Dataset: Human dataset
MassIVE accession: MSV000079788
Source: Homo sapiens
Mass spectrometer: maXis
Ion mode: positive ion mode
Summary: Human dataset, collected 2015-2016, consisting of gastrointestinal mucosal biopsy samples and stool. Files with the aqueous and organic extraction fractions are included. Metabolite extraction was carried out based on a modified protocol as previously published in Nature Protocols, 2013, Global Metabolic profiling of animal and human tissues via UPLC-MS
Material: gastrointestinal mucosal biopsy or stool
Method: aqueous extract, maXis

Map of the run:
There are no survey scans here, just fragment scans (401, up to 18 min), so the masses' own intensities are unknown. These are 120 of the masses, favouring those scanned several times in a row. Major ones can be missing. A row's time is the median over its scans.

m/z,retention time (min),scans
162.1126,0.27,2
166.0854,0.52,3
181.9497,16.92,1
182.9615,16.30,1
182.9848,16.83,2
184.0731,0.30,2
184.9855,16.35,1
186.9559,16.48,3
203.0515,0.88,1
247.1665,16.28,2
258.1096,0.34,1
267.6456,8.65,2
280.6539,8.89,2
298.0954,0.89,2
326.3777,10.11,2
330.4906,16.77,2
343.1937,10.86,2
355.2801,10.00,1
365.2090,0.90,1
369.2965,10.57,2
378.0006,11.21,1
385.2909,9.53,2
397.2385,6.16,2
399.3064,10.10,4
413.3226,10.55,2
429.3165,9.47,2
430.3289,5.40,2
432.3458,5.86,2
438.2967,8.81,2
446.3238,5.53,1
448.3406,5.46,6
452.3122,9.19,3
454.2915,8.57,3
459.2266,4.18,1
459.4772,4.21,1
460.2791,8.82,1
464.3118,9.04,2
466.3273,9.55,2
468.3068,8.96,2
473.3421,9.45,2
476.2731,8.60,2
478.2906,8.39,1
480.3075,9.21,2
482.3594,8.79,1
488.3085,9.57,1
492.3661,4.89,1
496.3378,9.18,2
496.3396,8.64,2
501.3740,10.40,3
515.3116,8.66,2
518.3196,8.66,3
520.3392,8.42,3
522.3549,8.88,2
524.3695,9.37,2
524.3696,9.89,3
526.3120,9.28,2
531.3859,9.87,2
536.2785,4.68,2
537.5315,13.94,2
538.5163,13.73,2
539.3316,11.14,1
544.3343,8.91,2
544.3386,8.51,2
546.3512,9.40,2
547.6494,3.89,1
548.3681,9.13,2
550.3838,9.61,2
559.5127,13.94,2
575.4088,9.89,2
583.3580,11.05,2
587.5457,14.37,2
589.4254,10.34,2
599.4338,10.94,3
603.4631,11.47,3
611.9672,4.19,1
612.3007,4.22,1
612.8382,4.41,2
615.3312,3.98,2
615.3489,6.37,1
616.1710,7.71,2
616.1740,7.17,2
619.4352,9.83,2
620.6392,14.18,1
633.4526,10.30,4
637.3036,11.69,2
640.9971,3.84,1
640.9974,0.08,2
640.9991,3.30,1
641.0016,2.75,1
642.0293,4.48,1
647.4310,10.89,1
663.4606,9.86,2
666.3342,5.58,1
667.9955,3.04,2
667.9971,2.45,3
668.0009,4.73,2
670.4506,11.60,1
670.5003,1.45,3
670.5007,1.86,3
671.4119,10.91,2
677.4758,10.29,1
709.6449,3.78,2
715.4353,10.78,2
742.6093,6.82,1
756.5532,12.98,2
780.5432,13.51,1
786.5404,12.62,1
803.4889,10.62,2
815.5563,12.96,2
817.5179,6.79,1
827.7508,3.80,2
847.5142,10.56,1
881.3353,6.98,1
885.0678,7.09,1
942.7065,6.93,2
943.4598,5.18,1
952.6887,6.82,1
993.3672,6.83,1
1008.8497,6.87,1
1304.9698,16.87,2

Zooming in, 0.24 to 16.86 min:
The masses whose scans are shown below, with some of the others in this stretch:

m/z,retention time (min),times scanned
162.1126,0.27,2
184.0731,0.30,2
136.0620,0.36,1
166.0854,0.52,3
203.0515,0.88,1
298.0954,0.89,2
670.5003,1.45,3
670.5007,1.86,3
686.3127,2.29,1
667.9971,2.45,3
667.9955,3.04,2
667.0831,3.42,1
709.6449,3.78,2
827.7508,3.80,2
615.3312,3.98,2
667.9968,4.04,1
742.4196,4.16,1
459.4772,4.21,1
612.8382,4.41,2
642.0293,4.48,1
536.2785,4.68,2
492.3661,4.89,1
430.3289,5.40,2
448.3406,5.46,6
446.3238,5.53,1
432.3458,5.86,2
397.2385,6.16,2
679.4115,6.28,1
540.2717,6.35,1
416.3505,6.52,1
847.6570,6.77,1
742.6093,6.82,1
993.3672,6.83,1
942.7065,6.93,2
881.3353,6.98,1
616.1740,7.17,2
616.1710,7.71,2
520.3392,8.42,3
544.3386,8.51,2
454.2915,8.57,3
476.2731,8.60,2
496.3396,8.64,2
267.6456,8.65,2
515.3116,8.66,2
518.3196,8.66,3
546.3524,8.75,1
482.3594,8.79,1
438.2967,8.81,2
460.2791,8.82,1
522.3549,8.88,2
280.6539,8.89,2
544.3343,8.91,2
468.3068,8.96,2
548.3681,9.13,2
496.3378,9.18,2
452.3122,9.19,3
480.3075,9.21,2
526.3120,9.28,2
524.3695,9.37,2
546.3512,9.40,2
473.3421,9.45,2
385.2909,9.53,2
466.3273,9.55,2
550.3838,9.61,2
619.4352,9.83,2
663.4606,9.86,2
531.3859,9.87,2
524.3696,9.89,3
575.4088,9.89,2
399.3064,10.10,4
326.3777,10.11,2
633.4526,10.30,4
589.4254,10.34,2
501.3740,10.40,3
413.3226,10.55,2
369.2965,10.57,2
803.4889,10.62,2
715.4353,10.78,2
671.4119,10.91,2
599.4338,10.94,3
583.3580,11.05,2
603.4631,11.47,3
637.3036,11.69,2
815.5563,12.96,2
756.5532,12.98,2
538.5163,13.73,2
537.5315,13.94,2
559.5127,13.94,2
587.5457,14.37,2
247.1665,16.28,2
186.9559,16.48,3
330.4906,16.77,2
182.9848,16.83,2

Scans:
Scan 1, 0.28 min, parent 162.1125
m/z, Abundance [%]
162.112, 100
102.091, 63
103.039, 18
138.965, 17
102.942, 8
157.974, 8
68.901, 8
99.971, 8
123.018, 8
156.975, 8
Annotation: Ion formula C7H16NO3+; adduct and structure open.

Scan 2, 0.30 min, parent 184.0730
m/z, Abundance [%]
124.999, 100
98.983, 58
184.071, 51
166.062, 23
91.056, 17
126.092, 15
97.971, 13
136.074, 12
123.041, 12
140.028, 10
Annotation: Tentative composition C5H15NO4P+. May be an in-source fragment. Estimated probability 0.86.
Peaks: 98.983 H4O4P+ loss of C5H11N; 124.999 C2H6O4P+ loss of C3H9N; 166.062 C5H13NO3P+ loss of H2O; 184.071 precursor

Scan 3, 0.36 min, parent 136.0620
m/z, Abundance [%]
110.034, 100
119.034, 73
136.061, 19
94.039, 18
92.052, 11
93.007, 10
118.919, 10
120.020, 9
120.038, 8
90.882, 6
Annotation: Ion formula C5H6N5+; adduct and structure open. A better scan would help confirm this. Much of the strong signal is not assigned to this ion.

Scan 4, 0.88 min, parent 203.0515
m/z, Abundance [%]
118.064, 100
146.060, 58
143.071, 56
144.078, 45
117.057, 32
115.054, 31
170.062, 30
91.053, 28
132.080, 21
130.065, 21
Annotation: Small ions: 130.065 C9H8N+, 115.054 C9H7+.

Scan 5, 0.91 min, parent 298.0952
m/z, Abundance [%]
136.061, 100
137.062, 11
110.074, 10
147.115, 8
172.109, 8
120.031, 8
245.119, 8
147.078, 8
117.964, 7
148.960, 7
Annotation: Likely formula C11H15N5O3S ([M+H]+, ion C11H16N5O3S+). A better scan would help confirm this. Estimated probability 0.71.
Possible structures for C11H15N5O3S [M+H]+ (probability): CSC1C(O)C(CO)OC1n1cnc2c(N)ncnc21 0.04; 5'-methylthioadenosine, CSCC1OC(n2cnc3c(N)ncnc32)C(O)C1O 0.03; CC1(n2cnc3c(N)ncnc32)OC(CO)C(O)C1S 0.03; something else 0.90
Peaks: 136.061 C5H6N5+

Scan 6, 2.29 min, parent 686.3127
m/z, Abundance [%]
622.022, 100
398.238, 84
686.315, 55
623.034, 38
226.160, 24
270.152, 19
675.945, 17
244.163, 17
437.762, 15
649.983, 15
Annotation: Tentative composition C29H48N7O10S+. A better scan would help confirm this.

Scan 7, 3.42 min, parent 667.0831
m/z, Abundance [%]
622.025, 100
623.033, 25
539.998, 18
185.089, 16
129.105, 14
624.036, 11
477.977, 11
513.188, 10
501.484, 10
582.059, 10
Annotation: Mass differences fit C2H7N to 622.025.

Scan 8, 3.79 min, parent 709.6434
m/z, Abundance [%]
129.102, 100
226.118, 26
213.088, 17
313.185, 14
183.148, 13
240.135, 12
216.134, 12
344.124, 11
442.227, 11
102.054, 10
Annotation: Small ions: 102.054 C4H8NO2+. Tentative formulas, best first: C43H85N2O5+, score 0.34.

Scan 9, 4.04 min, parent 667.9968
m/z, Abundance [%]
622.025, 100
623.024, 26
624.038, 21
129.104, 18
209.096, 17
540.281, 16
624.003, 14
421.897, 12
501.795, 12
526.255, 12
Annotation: Mass differences fit CO2 to 624.003.

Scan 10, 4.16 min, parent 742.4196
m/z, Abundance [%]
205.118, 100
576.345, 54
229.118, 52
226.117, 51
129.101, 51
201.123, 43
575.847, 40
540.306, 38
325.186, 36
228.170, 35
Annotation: No confident match or formula.

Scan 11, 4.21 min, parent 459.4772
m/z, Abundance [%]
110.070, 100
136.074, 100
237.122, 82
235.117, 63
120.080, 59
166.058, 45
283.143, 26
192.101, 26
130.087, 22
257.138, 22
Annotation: Small ions: 120.080 C8H10N+.

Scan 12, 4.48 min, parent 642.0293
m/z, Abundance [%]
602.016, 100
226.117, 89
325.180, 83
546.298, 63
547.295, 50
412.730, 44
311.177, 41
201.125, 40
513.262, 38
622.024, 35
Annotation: Mass differences fit HF to 622.024.

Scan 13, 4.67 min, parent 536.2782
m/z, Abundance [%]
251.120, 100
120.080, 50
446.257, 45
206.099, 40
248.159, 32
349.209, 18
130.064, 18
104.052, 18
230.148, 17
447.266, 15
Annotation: Not annotated.

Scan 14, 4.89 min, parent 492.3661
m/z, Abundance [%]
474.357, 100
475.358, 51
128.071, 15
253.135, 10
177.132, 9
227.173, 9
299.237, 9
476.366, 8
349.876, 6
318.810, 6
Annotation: Tentative composition C29H50NO5+. Estimated probability 0.54.
Peaks: 128.071 C6H10NO2+; 299.237 C21H31O+; 474.357 C29H48NO4+ loss of H2O

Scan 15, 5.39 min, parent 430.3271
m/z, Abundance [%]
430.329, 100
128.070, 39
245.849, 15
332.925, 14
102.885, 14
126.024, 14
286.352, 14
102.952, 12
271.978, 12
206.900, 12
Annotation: Tentative composition C27H44NO3+. A better scan would help confirm this. Much of the strong signal is not assigned to this ion.

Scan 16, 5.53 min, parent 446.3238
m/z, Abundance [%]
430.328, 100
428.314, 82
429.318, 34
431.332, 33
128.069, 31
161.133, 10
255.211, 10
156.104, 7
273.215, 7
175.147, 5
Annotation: Ion formula C27H44NO4+; adduct and structure open.

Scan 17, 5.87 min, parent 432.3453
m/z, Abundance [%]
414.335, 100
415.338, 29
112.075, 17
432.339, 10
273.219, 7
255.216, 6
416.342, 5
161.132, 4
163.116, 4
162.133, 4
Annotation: Tentative composition C27H46NO3+. Another ion of the same compound would help confirm this. Estimated probability 0.70.
Peaks: 112.075 C6H10NO+; 161.132 C12H17+; 273.219 C19H29O+; 414.335 C27H44NO2+ loss of H2O

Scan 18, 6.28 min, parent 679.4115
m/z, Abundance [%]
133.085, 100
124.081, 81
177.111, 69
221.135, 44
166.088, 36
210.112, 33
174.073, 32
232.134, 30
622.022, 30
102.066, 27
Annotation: No annotation.

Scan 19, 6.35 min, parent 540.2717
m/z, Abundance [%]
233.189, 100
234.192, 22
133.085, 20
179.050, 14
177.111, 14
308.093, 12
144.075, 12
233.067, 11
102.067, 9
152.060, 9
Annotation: Tentative composition C26H42N3O7S+. A better scan would help confirm this. Estimated probability 0.71.
Peaks: 102.067 C3H8N3O+; 179.050 C13H7O+; 233.189 C16H25O+; 308.093 C15H18NO4S+

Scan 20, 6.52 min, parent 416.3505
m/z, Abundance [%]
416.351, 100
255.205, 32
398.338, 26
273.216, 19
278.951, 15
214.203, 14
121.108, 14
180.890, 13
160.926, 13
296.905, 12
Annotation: Tentative composition C27H46NO2+. Much of the strong signal is not assigned to this ion.

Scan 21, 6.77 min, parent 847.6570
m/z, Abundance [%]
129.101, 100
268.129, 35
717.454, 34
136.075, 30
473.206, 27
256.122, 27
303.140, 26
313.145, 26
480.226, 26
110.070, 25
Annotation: No confident match or formula.

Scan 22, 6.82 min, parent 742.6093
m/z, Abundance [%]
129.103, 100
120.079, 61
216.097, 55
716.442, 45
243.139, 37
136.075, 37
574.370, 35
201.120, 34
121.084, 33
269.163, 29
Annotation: Not annotated.

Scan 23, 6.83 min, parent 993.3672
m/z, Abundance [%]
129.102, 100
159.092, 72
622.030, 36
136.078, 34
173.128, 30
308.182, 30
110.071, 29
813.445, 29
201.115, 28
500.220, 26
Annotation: Not annotated.

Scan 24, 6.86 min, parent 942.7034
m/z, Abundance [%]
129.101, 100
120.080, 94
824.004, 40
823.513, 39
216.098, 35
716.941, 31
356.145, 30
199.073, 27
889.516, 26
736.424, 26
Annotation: Unassigned.

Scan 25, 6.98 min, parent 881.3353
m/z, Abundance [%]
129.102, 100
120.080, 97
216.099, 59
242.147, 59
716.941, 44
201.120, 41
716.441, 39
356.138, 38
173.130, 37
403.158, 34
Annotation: Small ions: 120.080 C8H10N+.

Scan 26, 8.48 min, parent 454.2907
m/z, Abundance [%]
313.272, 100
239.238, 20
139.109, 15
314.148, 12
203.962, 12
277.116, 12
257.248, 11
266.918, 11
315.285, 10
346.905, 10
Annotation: LPE 16:0, C21H44NO7P, [M+H]+; lysophosphatidylethanolamine by its class-specific fragments.
Peaks: 239.238 C16H31O+; 257.248 C16H33O2+; 313.272 C19H37O3+

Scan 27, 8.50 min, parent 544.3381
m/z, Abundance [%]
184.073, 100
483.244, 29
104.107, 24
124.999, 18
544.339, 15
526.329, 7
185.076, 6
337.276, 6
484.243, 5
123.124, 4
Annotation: A weak lead: LPC 20:4, C28H50NO7P, [M+H]+. Estimated probability 0.55.
Peaks: 104.107 C5H14NO+; 124.999 C2H6O4P+; 184.073 C5H15NO4P+; 526.329 C28H49NO6P+ loss of H2O

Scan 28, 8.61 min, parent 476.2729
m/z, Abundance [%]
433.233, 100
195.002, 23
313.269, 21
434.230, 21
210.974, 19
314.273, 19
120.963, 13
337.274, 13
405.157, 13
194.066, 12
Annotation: Comes out with scan 26, and the two masses fit one molecule, C21H44NO7P, as [M+H]+ there and [M+Na]+ here. Probably LPE 16:0, C21H44NO7P, as [M+Na]+.

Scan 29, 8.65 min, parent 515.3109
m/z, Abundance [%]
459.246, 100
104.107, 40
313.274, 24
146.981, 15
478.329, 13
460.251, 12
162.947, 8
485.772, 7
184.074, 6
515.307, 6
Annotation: Mass differences fit C4H8 to 459.246. Small ions: 104.107 C5H14NO+.

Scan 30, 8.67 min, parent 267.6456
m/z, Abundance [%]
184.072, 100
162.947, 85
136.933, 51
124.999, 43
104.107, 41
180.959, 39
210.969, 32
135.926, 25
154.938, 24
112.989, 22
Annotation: Likely inorganic or metal-containing ion. A better scan would help confirm this. Estimated probability 0.78.

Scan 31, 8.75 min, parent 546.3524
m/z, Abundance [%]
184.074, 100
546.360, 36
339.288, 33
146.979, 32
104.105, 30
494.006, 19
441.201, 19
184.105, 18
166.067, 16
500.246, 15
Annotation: Tentative composition C28H53NO7P+.

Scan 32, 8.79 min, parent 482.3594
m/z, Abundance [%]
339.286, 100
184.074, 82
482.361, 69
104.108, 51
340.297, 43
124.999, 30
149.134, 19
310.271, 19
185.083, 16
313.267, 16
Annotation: Ion formula C24H53NO6P+; adduct and structure open. A better scan would help confirm this.

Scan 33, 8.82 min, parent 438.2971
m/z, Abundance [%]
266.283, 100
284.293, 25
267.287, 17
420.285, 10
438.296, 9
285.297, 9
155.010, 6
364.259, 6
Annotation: [M+H]+ of C21H44NO6P. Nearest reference: LPE O-16:1; the fit is partial. (ether lysophosphatidylethanolamine).
Peaks: 155.010 C3H8O5P+; 266.283 C18H36N+; 284.293 C18H38NO+; 364.259 C18H39NO4P+ loss of C3H6O2; 420.285 C21H43NO5P+ loss of H2O; 438.296 precursor

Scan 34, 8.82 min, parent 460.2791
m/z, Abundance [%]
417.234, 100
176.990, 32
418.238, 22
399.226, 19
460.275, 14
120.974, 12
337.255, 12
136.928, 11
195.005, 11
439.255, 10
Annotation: Comes out with scan 33, and together they fit one molecule, C21H44NO6P, as [M+H]+ there and [M+Na]+ here. A weak lead: LPE O-16:1, C21H44NO6P, [M+Na]+. Estimated probability 0.61.
Peaks: 399.226 C19H37NaO5P+ loss of C2H7NO; 417.234 C19H39NaO6P+ loss of C2H5N; 460.275 precursor

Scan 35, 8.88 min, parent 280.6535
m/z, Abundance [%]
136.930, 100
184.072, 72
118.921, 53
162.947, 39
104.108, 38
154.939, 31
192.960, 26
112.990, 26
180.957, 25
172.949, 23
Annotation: Likely inorganic or metal-containing ion. Estimated probability 0.80.

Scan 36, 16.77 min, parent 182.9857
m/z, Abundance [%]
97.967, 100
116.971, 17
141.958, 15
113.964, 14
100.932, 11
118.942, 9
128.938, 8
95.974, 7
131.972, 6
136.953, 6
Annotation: Likely inorganic or metal-containing ion. Estimated probability 0.80.

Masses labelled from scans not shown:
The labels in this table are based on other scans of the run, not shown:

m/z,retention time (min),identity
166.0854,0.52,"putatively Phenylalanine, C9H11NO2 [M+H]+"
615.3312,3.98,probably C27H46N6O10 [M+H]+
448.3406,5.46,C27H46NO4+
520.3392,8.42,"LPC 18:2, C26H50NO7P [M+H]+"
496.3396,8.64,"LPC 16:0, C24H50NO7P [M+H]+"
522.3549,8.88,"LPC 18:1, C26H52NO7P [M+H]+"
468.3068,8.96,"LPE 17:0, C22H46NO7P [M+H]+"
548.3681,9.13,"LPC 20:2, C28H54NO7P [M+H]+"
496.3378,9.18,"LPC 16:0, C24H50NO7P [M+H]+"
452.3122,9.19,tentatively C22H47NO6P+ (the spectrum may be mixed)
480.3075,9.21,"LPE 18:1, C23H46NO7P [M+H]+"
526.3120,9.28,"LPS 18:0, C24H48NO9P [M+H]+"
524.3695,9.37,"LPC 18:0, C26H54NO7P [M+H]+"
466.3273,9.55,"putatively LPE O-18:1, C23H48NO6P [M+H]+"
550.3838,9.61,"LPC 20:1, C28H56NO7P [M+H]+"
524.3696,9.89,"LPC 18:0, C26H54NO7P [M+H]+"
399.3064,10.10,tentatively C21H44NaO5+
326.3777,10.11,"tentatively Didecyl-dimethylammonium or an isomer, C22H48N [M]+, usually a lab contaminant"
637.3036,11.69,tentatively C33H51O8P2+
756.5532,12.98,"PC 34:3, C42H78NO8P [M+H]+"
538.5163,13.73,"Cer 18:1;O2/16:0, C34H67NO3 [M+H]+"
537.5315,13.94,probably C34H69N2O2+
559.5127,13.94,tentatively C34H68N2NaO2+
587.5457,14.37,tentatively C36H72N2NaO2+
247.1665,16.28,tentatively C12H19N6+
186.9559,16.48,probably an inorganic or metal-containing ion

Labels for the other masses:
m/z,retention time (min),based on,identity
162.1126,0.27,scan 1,probably C7H16NO3+
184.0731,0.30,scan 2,tentatively C5H15NO4P+
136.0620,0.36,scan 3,probably C5H6N5+ (the spectrum may be mixed)
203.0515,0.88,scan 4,no label
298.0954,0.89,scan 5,probably C11H15N5O3S [M+H]+
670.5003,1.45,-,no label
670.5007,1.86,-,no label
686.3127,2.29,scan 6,tentatively C29H48N7O10S+
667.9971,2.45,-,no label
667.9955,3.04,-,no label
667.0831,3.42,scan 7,no label
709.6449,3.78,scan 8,no label
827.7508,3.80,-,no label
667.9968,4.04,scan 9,no label
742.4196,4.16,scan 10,no label
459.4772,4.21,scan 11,no label
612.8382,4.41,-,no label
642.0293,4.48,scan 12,no label
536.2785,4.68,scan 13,no label
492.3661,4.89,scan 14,tentatively C29H50NO5+
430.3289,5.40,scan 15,tentatively C27H44NO3+ (the spectrum may be mixed)
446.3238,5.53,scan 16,probably C27H44NO4+
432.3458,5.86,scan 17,tentatively C27H46NO3+
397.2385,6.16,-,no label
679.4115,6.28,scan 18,no label
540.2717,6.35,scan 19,tentatively C26H42N3O7S+
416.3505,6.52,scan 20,tentatively C27H46NO2+ (the spectrum may be mixed)
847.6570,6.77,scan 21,no label
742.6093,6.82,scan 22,no label
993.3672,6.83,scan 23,no label
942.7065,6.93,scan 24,no label
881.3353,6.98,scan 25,no label
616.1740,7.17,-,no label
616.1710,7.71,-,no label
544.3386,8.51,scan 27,"tentatively LPC 20:4, C28H50NO7P [M+H]+"
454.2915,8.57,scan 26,"LPE 16:0, C21H44NO7P [M+H]+"
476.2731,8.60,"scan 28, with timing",probably [M+Na]+ of the molecule that gives 454.2915 (LPE 16:0)
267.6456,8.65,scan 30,probably an inorganic or metal-containing ion
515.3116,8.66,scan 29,no label
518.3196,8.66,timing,probably [M+Na]+ of the molecule that gives 496.3396 (LPC 16:0)
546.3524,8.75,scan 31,tentatively C28H53NO7P+
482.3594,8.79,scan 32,probably C24H53NO6P+
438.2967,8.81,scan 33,"tentatively LPE O-16:1 or an isomer, C21H44NO6P [M+H]+"
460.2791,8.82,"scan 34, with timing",probably [M+Na]+ of the molecule that gives 438.2967 (tentatively LPE O-16:1 or an isomer)
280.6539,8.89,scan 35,probably an inorganic or metal-containing ion
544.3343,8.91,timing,probably [M+Na]+ of the molecule that gives 522.3549 (LPC 18:1)
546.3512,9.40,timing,probably [M+Na]+ of the molecule that gives 524.3695 (LPC 18:0)
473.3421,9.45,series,"likely a PEG-type polymer or detergent, one of a series 44.026 Da apart in neutral mass"
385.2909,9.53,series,"likely a PEG-type polymer or detergent, one of a series 44.026 Da apart in neutral mass"
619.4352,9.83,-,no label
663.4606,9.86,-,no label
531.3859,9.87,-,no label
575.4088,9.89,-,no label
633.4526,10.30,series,"likely a PEG-type polymer or detergent, one of a series 44.026 Da apart in neutral mass"
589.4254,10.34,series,"likely a PEG-type polymer or detergent, one of a series 44.026 Da apart in neutral mass"
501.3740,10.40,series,"likely a PEG-type polymer or detergent, one of a series 44.026 Da apart in neutral mass"
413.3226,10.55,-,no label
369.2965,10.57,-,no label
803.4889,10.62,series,"likely a PEG-type polymer or detergent, one of a series 44.026 Da apart in neutral mass"
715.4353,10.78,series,"likely a PEG-type polymer or detergent, one of a series 44.026 Da apart in neutral mass"
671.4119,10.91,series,"likely a PEG-type polymer or detergent, one of a series 44.026 Da apart in neutral mass"
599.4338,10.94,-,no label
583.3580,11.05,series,"likely a PEG-type polymer or detergent, one of a series 44.026 Da apart in neutral mass"
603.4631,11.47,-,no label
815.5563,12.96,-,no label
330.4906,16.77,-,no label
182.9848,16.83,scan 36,probably an inorganic or metal-containing ion

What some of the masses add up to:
- At 8.57 min, 2 masses probably come from one molecule, LPE 16:0 (C21H44NO7P): 454.2915 [M+H]+ and 476.2731 [M+Na]+.
- At 8.64 min, 2 masses probably come from one molecule, LPC 16:0 (C24H50NO7P): 496.3396 [M+H]+ and 518.3196 [M+Na]+.
- At 8.81 min, 2 masses probably come from one molecule, tentatively LPE O-16:1 or an isomer (C21H44NO6P): 438.2967 [M+H]+ and 460.2791 [M+Na]+.
- At 8.88 min, 2 masses probably come from one molecule, LPC 18:1 (C26H52NO7P): 522.3549 [M+H]+ and 544.3343 [M+Na]+.
- At 9.37 min, 2 masses probably come from one molecule, LPC 18:0 (C26H54NO7P): 524.3695 [M+H]+ and 546.3512 [M+Na]+.